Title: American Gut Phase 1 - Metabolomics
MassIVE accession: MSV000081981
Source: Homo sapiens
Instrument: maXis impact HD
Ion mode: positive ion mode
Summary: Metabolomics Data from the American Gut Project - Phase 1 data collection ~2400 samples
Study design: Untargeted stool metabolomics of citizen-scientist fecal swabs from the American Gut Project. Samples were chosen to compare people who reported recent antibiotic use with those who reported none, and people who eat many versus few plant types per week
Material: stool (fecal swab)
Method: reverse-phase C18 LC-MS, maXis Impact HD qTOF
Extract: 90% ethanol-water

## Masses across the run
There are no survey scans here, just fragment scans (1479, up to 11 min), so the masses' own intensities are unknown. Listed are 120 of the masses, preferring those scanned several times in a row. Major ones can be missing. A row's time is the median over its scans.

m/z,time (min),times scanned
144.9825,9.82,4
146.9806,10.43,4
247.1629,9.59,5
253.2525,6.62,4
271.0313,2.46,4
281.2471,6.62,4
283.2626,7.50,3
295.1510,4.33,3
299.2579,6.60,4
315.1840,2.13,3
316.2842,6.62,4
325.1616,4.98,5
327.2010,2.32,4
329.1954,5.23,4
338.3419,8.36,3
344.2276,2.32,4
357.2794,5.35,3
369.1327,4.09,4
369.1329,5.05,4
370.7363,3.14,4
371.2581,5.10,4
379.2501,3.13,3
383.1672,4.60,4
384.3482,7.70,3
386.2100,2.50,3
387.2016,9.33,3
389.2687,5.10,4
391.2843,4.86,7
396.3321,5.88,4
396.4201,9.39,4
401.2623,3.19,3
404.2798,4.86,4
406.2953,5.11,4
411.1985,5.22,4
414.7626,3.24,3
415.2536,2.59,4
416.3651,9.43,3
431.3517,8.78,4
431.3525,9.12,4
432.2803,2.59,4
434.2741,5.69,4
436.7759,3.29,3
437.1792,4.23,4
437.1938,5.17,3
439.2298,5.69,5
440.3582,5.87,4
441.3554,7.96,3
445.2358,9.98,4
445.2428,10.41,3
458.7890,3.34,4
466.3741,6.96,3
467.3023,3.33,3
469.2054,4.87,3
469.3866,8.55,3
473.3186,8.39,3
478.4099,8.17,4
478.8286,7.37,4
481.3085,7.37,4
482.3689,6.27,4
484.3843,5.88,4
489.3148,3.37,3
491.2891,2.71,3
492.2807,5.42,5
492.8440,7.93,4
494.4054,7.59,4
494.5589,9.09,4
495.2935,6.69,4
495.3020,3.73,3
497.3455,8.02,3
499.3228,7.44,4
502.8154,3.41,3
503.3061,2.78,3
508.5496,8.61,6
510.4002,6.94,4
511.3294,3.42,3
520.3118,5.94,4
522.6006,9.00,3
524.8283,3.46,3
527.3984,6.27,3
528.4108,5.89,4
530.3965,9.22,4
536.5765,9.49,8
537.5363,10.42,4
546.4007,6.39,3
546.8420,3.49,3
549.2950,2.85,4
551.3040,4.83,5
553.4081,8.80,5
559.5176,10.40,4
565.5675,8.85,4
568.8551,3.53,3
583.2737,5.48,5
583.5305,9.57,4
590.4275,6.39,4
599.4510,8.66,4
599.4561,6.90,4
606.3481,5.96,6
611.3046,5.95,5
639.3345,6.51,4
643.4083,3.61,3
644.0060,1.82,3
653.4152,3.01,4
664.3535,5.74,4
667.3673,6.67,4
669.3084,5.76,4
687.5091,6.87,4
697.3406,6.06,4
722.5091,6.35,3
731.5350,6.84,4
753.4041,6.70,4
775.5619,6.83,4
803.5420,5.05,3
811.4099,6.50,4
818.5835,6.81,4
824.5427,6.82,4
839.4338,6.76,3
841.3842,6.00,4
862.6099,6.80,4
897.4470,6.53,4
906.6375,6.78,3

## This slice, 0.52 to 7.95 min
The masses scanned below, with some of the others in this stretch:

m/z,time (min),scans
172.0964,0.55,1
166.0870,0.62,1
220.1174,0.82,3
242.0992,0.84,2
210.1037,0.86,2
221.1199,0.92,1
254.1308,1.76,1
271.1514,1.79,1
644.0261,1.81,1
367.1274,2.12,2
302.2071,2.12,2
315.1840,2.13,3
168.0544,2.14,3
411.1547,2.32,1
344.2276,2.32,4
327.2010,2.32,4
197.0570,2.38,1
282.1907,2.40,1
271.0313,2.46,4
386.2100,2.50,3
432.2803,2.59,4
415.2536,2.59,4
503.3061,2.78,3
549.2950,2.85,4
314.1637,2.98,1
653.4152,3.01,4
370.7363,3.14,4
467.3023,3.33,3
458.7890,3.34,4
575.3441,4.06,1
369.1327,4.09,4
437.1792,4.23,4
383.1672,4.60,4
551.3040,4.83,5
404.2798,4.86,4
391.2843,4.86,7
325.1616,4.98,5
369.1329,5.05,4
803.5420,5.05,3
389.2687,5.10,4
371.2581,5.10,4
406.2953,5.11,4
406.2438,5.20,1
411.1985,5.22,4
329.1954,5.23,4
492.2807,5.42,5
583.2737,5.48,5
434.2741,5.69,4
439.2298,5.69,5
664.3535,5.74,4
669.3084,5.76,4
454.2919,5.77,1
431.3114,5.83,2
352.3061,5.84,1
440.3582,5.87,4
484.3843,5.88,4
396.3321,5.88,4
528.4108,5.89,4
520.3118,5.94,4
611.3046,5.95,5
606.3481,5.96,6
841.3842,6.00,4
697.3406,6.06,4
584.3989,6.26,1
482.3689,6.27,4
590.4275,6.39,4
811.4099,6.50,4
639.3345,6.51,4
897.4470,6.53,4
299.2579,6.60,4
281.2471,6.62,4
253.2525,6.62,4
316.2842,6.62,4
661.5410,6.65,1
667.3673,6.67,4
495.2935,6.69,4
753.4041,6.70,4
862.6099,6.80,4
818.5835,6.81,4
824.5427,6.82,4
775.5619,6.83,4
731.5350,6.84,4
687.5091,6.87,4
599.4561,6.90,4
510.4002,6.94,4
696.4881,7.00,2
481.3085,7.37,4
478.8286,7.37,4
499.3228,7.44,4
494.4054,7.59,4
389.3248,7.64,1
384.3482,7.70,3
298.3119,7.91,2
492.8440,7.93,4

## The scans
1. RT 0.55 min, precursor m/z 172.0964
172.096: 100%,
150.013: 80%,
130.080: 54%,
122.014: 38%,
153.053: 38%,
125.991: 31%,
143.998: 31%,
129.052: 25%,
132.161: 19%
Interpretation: Ion formula probably C8H14NO3+. Another ion of the same compound would help confirm this. Much of the strong signal is not assigned to this ion.

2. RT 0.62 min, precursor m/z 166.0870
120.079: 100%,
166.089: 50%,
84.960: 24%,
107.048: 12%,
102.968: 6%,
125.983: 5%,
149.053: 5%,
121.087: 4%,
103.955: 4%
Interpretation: Ion formula probably C9H12NO2+. A better scan would help confirm this.

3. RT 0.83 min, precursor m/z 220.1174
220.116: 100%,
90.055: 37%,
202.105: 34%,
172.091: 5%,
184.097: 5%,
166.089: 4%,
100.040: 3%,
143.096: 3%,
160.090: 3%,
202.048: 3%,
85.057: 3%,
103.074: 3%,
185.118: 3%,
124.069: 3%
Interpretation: Small ions: 100.040 C4H6NO2+, 90.055 C3H8NO2+. Formula: undetermined. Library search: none.

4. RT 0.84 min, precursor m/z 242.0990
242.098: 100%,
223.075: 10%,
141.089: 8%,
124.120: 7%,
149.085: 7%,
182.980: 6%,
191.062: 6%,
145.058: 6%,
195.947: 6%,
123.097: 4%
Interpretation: The ion is C9H17NNaO5+. Another ion of the same compound would help confirm this.

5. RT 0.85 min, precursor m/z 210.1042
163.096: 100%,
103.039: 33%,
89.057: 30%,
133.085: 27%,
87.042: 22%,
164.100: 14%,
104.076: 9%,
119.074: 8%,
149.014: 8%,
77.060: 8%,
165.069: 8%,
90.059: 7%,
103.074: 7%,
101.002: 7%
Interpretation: Formula: undetermined. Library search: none.

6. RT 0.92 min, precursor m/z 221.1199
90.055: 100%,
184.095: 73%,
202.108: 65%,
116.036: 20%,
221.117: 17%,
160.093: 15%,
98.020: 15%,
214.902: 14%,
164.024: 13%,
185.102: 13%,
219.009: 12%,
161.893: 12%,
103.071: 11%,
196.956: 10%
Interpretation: Formula: undetermined. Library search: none.

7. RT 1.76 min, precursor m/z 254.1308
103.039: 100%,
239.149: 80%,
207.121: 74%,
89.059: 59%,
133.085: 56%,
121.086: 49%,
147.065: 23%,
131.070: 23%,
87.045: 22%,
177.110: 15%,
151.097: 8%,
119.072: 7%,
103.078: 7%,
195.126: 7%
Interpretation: Formula: undetermined. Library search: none.

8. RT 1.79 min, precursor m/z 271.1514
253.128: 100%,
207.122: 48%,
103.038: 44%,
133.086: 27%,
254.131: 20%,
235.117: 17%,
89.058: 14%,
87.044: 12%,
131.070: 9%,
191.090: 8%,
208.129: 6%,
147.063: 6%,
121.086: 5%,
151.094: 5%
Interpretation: Small ions: 131.070 C6H11O3+, 121.086 C5H13O3+, 103.038 C4H7O3+, 87.044 C4H7O2+. Formula: undetermined. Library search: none.

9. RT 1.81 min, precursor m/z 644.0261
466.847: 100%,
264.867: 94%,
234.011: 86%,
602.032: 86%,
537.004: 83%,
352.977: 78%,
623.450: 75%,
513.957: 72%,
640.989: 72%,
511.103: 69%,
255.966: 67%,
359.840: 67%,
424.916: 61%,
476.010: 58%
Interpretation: Likely inorganic or metal-containing ion.

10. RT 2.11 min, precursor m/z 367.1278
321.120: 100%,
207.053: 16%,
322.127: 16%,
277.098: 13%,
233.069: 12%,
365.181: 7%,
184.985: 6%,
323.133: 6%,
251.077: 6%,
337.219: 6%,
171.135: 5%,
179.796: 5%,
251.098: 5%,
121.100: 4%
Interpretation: Ion formula probably C20H19N2O5+. A better scan would help confirm this.

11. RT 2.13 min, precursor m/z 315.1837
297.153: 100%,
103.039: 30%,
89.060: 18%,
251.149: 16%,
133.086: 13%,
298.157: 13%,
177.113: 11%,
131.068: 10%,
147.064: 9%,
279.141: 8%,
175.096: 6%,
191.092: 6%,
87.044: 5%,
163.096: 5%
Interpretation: Likely magnesium adduct ion: MgC15H31O3S+.

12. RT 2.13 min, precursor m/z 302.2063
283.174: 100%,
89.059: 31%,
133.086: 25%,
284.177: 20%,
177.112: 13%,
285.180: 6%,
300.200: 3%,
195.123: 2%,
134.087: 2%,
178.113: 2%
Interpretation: Likely magnesium adduct ion: MgC16H31O2Na+.

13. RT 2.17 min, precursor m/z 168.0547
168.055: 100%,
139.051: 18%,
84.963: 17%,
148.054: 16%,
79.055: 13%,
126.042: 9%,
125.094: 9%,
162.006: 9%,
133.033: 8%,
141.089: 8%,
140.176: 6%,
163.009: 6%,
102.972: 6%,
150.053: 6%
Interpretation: Formula: undetermined. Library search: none.

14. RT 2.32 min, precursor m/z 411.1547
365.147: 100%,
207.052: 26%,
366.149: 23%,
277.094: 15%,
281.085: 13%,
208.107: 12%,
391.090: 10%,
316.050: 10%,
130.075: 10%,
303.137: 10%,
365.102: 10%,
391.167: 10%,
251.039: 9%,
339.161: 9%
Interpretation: C22H23N2O6+; most likely C22H22N2O6 as [M+H]+. No structure assigned. A better scan would help confirm this.
Candidates for C22H22N2O6 [M+H]+, with the chance of each: COc1cccc(C2NC(C)(C(=O)O)C3C(=O)N(Cc4ccccc4)C(=O)C23)c1O, p=0.14; COc1cccc(C2NC(Cc3ccccc3)(C(=O)O)C3C(=O)N(C)C(=O)C23)c1O, p=0.14; CCC1(C(=O)O)NC(c2cccc(OC)c2O)C2C(=O)N(c3ccccc3)C(=O)C21, p=0.10; none of these, p=0.62
Peak assignments: m/z 365.147 C21H21N2O4+ loss of CH2O2; m/z 365.102 C21H17O6+ loss of CH6N2; m/z 303.137 C21H19O2+; m/z 277.094 C14H15NO5+•; m/z 207.052 C10H9NO4+•

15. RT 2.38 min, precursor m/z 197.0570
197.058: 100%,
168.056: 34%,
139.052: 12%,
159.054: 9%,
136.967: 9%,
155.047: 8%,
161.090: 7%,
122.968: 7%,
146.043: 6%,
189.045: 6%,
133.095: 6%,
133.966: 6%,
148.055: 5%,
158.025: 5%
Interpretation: Ion formula probably C11H10NaO2+. Another ion of the same compound would help confirm this.

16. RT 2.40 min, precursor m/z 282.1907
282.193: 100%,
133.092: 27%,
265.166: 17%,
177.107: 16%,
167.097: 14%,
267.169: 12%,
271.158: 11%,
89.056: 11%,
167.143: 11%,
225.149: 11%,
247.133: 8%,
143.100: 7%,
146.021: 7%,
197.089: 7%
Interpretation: The ion is C12H28NO6+. A better scan would help confirm this.

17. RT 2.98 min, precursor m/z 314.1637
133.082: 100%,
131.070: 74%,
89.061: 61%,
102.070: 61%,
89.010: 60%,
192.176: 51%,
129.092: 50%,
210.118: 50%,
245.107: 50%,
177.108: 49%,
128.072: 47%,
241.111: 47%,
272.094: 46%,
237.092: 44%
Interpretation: Formula: undetermined. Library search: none.

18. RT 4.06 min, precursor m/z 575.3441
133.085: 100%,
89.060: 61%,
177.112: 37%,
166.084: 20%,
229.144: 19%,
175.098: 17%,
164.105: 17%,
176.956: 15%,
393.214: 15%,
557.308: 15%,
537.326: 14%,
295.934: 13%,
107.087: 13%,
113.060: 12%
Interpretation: Small ions: 113.060 C6H9O2+, 89.060 C4H9O2+. Commonly read as 89.060 (polyethylene glycol unit), though other structures fit. Formula: undetermined. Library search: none.

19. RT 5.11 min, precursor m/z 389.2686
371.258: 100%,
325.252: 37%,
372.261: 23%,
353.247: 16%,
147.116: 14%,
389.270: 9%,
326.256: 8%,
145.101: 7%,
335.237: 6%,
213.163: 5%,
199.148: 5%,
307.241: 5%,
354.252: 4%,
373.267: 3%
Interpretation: The ion is C24H37O4+.
Peak assignments: m/z 389.270 C24H37O4+ (precursor); m/z 371.258 C24H35O3+ loss of H2O; m/z 353.247 C24H33O2+ loss of 2 H2O; m/z 335.237 C24H31O+ loss of 3 H2O; m/z 325.252 C23H33O+ loss of CH2O2 + H2O; m/z 307.241 C23H31+; m/z 213.163 C16H21+; m/z 199.148 C15H19+; m/z 147.116 C11H15+; m/z 145.101 C11H13+

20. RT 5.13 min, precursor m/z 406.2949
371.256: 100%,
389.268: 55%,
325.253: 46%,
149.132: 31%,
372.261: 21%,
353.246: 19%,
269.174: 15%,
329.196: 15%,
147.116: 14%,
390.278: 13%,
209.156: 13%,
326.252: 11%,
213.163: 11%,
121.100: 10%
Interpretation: C24H40NO4+; most likely C24H36O4 as [M+NH4]+. No structure assigned.
Candidates for C24H36O4 [M+NH4]+, with the chance of each: 3,12-Diketocholanic acid, CC(CCC(=O)O)C1CCC2C3CCC4CC(=O)CCC4(C)C3CC(=O)C12C, p=0.40; 3,7-Diketocholanic acid, CC(CCC(=O)O)C1CCC2C3C(=O)CC4CC(=O)CCC4(C)C3CCC12C, p=0.03; none of these, p=0.57
Peak assignments: m/z 389.268 C24H37O4+ loss of NH3; m/z 371.256 C24H35O3+ loss of H2O + NH3; m/z 353.246 C24H33O2+ loss of 2 H2O + NH3; m/z 325.253 C23H33O+; m/z 269.174 C15H25O4+; m/z 213.163 C16H21+; m/z 149.132 C11H17+; m/z 147.116 C11H15+; m/z 121.100 C9H13+

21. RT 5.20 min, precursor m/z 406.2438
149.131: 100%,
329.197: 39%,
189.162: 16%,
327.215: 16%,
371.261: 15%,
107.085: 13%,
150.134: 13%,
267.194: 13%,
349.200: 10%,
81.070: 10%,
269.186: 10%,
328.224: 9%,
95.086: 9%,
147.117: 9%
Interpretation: C19H36NO8+; most likely C19H32O8 as [M+NH4]+. No structure assigned.
Peak assignments: m/z 329.197 C17H29O6+ loss of C2H7NO2; m/z 327.215 C18H31O5+ loss of CH5NO3; m/z 267.194 C16H27O3+; m/z 149.131 C11H17+; m/z 147.117 C11H15+; m/z 107.085 C8H11+; m/z 95.086 C7H11+; m/z 81.070 C6H9+

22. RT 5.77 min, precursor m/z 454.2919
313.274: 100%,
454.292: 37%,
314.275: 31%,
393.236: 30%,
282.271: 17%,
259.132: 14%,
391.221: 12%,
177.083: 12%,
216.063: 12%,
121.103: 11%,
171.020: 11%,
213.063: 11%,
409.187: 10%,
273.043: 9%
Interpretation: Lipid: LPE 16:0 (C21H44NO7P, [M+H]+).
Peak assignments: m/z 454.292 C21H45NO7P+ (precursor); m/z 313.274 C19H37O3+; m/z 216.063 C5H15NO6P+; m/z 171.020 C7H8O3P+

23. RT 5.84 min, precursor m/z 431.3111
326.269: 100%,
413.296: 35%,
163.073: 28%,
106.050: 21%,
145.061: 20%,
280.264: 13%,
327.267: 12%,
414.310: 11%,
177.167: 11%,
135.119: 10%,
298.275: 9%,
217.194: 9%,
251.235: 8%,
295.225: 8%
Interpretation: C22H43N2O6+; most likely C22H42N2O6 as [M+H]+. No structure assigned.
Candidates for C22H42N2O6 [M+H]+, with the chance of each: N-3-hydroxy-13-methyl-hexadecanoyl glycyl-serine, CC(C)CCCCCCCCCCCC(O)CC(=O)NCC(=O)NC(CO)C(=O)O, p=0.46; CCCCCCCCCCCCCCC(O)CC(=O)NCC(=O)NC(CO)C(=O)O (in silico), p=0.04; none of these, p=0.50
Peak assignments: m/z 326.269 C19H36NO3+; m/z 298.275 C18H36NO2+; m/z 295.225 C18H31O3+; m/z 280.264 C18H34NO+; m/z 251.235 C17H31O+; m/z 217.194 C16H25+; m/z 145.061 C5H9N2O3+; m/z 106.050 C3H8NO3+

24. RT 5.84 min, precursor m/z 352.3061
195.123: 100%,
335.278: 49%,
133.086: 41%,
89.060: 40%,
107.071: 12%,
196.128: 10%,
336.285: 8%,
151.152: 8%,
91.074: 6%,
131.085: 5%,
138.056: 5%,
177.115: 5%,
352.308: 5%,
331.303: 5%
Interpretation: C18H42NO5+; most likely C18H38O5 as [M+NH4]+. No structure assigned. Class: Organooxygen compounds.
Candidates for C18H38O5 [M+NH4]+, with the chance of each: 2-[2-[2-(2-decoxyethoxy)ethoxy]ethoxy]ethanol, CCCCCCCCCCOCCOCCOCCOCCO, p=0.49; 2-[2-[2-[2-(2-methylnonoxy)ethoxy]ethoxy]ethoxy]ethanol, CCCCCCCC(C)COCCOCCOCCOCCO, p=0.06; 2-[2-[2-[2-(8-methylnonoxy)ethoxy]ethoxy]ethoxy]ethanol, CC(C)CCCCCCCOCCOCCOCCOCCO, p=0.06; 2-[2-[2-[2-(2-propylheptoxy)ethoxy]ethoxy]ethoxy]ethanol, CCCCCC(CCC)COCCOCCOCCOCCO, p=0.04; none of these, p=0.35
Peak assignments: m/z 352.308 C18H42NO5+ (precursor); m/z 335.278 C18H39O5+ loss of NH3; m/z 195.123 C8H19O5+; m/z 131.085 C10H11+

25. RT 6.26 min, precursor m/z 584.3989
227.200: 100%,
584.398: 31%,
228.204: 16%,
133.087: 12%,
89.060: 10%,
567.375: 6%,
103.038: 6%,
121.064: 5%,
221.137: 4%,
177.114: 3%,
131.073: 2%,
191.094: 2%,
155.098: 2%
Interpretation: [M+NH4]+ of C28H54O11; a weak lead is CCCCCCCCCCCC(=O)OCCOCCOCCOCCOCCOCCOCCOCC(=O)O or something close to it.
Peak assignments: m/z 584.398 C28H58NO11+ (precursor); m/z 567.375 C28H55O11+ loss of NH3; m/z 227.200 C14H27O2+; m/z 221.137 C10H21O5+; m/z 121.064 C8H9O+; m/z 103.038 C4H7O3+; m/z 89.060 C4H9O2+

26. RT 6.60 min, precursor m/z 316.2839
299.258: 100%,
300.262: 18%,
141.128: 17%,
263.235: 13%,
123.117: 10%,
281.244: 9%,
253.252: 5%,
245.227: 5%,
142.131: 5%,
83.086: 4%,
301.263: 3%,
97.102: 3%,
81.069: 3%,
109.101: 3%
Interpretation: C18H38NO3+; most likely C18H34O3 as [M+NH4]+. No structure assigned.
Candidates for C18H34O3 [M+NH4]+, with the chance of each: 10-Oxooctadecanoic acid, CCCCCCCCC(=O)CCCCCCCCC(=O)O, p=0.28; FA 18:1+1O, CCCCCCCCC1OC1CCCCCCCC(=O)O, p=0.05; none of these, p=0.67
Peak assignments: m/z 299.258 C18H35O3+ loss of NH3; m/z 263.235 C18H31O+ loss of 2 H2O + NH3; m/z 253.252 C17H33O+ loss of CH5NO2; m/z 245.227 C18H29+; m/z 141.128 C9H17O+; m/z 123.117 C9H15+

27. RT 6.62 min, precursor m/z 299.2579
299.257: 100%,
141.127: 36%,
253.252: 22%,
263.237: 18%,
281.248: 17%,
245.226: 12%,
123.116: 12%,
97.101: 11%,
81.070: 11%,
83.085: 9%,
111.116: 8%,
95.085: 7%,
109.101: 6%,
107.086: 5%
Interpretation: Appears at about the same time as scan 26, and together they fit one molecule, C18H34O3, as [M+NH4]+ there and [M+H]+ here. So this ion is probably C18H35O3+.
Peak assignments: m/z 299.257 C18H35O3+ (precursor); m/z 281.248 C18H33O2+ loss of H2O; m/z 263.237 C18H31O+ loss of 2 H2O; m/z 253.252 C17H33O+ loss of CH2O2; m/z 245.226 C18H29+ loss of 3 H2O; m/z 141.127 C9H17O+; m/z 123.116 C9H15+; m/z 111.116 C8H15+; m/z 109.101 C8H13+; m/z 107.086 C8H11+; m/z 97.101 C7H13+; m/z 95.085 C7H11+; m/z 83.085 C6H11+; m/z 81.070 C6H9+

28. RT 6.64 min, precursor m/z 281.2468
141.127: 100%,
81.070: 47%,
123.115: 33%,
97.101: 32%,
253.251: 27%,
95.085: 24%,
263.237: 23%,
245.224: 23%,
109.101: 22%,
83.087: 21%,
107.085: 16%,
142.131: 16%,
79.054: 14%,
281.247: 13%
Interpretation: Elutes with scan 26, and together they fit one molecule, C18H34O3, as [M+NH4]+ there and [M+H-H2O]+ here. That would make the ion C18H33O2+.
Peak assignments: m/z 281.247 C18H33O2+ (precursor); m/z 263.237 C18H31O+ loss of H2O; m/z 253.251 C17H33O+ loss of CO; m/z 141.127 C9H17O+; m/z 109.101 C8H13+; m/z 107.085 C8H11+; m/z 97.101 C7H13+; m/z 95.085 C7H11+; m/z 81.070 C6H9+; m/z 79.054 C6H7+

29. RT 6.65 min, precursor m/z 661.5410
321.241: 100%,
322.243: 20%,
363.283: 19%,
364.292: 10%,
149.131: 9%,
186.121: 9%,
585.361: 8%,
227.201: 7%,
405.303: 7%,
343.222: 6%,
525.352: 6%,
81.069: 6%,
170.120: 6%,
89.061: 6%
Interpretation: The ion is C41H73O6+.
Peak assignments: m/z 321.241 C20H33O3+; m/z 227.201 C14H27O2+; m/z 81.069 C6H9+

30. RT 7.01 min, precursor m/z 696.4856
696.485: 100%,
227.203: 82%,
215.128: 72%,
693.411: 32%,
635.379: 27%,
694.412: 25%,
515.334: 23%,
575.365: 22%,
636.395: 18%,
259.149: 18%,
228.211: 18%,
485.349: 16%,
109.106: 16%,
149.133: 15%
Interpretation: Ion formula probably C35H70NO12+. A better scan would help confirm this.

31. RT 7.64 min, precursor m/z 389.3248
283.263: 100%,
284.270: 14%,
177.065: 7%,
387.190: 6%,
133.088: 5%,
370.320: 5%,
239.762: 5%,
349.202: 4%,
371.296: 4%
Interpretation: C22H45O5+; most likely C22H44O5 as [M+H]+. No structure assigned.
Candidates for C22H44O5 [M+H]+, with the chance of each: 2-[2-(2-hydroxyethoxy)ethoxy]ethyl hexadecanoate, CCCCCCCCCCCCCCCC(=O)OCCOCCOCCO, p=0.48; none of these, p=0.52
Peak assignments: m/z 283.263 C18H35O2+

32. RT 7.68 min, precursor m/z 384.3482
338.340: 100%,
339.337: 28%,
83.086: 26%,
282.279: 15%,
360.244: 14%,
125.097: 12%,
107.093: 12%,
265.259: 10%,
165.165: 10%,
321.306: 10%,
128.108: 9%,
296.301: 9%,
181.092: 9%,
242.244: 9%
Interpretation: The ion is C23H46NO3+.
Peak assignments: m/z 338.340 C22H44NO+ loss of CH2O2; m/z 282.279 C18H36NO+; m/z 128.108 C7H14NO+; m/z 125.097 C8H13O+; m/z 83.086 C6H11+

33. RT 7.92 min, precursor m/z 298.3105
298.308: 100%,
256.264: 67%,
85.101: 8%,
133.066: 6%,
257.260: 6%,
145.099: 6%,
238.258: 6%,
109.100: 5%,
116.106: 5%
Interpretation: The ion is C19H40NO+.
Candidates for C19H39NO [M+H]+, with the chance of each: Palmitoylisopropylamide, CCCCCCCCCCCCCCCC(=O)NC(C)C, p=0.27; Hexadecanoic acid propylamide, CCCCCCCCCCCCCCCC(=O)NCCC, p=0.09; none of these, p=0.64
Peak assignments: m/z 298.308 C19H40NO+ (precursor); m/z 256.264 C16H34NO+ loss of C3H6; m/z 109.100 C8H13+; m/z 85.101 C6H13+

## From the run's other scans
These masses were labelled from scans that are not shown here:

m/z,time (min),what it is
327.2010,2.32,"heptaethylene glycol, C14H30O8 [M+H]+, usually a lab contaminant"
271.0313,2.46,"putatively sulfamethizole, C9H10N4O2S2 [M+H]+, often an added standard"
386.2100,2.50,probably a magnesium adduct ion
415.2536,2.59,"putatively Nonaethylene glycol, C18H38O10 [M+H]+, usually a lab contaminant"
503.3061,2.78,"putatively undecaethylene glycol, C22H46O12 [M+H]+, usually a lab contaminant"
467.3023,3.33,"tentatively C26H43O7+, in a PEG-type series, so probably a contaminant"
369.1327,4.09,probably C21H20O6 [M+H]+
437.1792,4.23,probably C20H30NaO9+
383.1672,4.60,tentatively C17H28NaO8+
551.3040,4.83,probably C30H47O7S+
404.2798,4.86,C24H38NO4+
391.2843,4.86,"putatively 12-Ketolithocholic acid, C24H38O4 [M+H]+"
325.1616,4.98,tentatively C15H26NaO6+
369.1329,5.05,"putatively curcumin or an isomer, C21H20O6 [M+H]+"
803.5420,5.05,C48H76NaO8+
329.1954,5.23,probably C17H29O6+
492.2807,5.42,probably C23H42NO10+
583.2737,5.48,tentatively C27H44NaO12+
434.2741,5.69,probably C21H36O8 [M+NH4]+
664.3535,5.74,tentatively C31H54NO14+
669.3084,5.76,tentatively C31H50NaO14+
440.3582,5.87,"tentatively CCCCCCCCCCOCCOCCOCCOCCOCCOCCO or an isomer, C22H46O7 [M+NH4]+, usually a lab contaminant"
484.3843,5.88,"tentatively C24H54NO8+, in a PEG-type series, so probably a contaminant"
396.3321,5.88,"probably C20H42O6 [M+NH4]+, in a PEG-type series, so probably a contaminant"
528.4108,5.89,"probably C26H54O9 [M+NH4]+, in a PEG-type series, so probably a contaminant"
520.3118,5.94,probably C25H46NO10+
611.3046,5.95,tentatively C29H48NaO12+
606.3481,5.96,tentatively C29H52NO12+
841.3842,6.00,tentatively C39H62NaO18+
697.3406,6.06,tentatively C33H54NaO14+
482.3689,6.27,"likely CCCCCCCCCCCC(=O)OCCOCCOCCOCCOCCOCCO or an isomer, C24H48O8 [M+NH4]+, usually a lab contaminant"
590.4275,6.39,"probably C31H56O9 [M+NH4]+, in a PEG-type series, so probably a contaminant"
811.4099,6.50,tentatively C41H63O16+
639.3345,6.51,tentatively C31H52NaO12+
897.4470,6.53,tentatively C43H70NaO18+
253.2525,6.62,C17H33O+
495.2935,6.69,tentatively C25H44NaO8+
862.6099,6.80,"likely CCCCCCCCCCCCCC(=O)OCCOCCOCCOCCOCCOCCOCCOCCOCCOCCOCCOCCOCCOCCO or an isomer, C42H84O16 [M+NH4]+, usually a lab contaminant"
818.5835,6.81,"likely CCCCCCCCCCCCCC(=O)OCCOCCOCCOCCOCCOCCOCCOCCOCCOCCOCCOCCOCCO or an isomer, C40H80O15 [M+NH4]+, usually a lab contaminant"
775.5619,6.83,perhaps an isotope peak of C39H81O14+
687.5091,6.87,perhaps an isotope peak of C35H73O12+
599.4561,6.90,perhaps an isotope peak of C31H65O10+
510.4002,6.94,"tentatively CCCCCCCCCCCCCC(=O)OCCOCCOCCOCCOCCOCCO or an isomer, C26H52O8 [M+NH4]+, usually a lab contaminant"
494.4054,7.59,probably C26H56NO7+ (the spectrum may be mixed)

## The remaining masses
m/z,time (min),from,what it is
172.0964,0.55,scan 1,tentatively C8H14NO3+ (the spectrum may be mixed)
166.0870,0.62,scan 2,tentatively C9H12NO2+
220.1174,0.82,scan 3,not assigned
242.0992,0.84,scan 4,probably C9H17NNaO5+
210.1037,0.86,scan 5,not assigned
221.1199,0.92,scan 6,not assigned
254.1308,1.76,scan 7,not assigned
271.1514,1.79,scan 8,not assigned
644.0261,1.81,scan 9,probably an inorganic or metal-containing ion
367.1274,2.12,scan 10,tentatively C20H19N2O5+
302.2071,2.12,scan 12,probably a magnesium adduct ion
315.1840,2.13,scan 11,probably a magnesium adduct ion
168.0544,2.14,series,"probably an ethoxylated polymer, one of a series 44.026 Da apart in neutral mass"
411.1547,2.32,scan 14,probably C22H22N2O6 [M+H]+
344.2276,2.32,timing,"probably [M+NH4]+ of the molecule that gives 327.2010 (heptaethylene glycol), usually a lab contaminant"
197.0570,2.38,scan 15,"tentatively C11H10NaO2+, in a PEG-type series, so probably a contaminant"
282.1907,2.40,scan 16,probably C12H28NO6+
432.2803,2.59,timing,"probably [M+NH4]+ of the molecule that gives 415.2536 (putatively Nonaethylene glycol), usually a lab contaminant"
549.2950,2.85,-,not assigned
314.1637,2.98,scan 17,not assigned
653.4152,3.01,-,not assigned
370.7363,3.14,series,"probably an ethoxylated polymer, one of a series 44.026 Da apart in neutral mass"
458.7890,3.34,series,"probably an ethoxylated polymer, one of a series 44.026 Da apart in neutral mass"
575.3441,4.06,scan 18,not assigned
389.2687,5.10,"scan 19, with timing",probably [M+H]+ of the molecule that gives 406.2953 (C24H36O4)
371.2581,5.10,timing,probably [M+H-H2O]+ of the molecule that gives 406.2953 (C24H36O4)
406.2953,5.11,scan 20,probably C24H36O4 [M+NH4]+
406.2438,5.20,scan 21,probably C19H32O8 [M+NH4]+
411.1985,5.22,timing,probably [M+Na]+ of the molecule that gives 406.2438 (C19H32O8)
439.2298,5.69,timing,probably [M+Na]+ of the molecule that gives 434.2741 (C21H36O8)
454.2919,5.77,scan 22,"LPE 16:0, C21H44NO7P [M+H]+"
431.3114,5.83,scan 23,probably C22H42N2O6 [M+H]+
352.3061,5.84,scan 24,"probably C18H38O5 [M+NH4]+, in a PEG-type series, so probably a contaminant"
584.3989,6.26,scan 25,"tentatively CCCCCCCCCCCC(=O)OCCOCCOCCOCCOCCOCCOCCOCC(=O)O or an isomer, C28H54O11 [M+NH4]+, usually a lab contaminant"
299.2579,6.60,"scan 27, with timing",probably [M+H]+ of the molecule that gives 316.2842 (C18H34O3)
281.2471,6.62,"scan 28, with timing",probably [M+H-H2O]+ of the molecule that gives 316.2842 (C18H34O3)
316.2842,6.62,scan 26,probably C18H34O3 [M+NH4]+
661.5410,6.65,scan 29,C41H73O6+
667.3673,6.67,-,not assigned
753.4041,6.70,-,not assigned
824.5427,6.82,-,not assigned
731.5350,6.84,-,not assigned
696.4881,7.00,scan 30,tentatively C35H70NO12+
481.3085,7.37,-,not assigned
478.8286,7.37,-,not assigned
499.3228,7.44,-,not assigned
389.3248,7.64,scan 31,probably C22H44O5 [M+H]+
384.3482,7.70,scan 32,C23H46NO3+
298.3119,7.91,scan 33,C19H40NO+
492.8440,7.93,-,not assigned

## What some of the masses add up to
- At 2.32 min, 2 masses probably come from one molecule, heptaethylene glycol (C14H30O8), usually a lab contaminant: 327.2010 [M+H]+ and 344.2276 [M+NH4]+.
- At 2.59 min, 2 masses probably come from one molecule, putatively Nonaethylene glycol (C18H38O10), usually a lab contaminant: 415.2536 [M+H]+ and 432.2803 [M+NH4]+.
- At 5.11 min, 3 masses probably come from one molecule, C24H36O4: 406.2953 [M+NH4]+, 389.2687 [M+H]+ and 371.2581 [M+H-H2O]+.
- At 5.20 min, 2 masses probably come from one molecule, C19H32O8: 406.2438 [M+NH4]+ and 411.1985 [M+Na]+.
- At 5.69 min, 2 masses probably come from one molecule, C21H36O8: 434.2741 [M+NH4]+ and 439.2298 [M+Na]+.
- At 6.62 min, 3 masses probably come from one molecule, C18H34O3: 316.2842 [M+NH4]+, 299.2579 [M+H]+ and 281.2471 [M+H-H2O]+.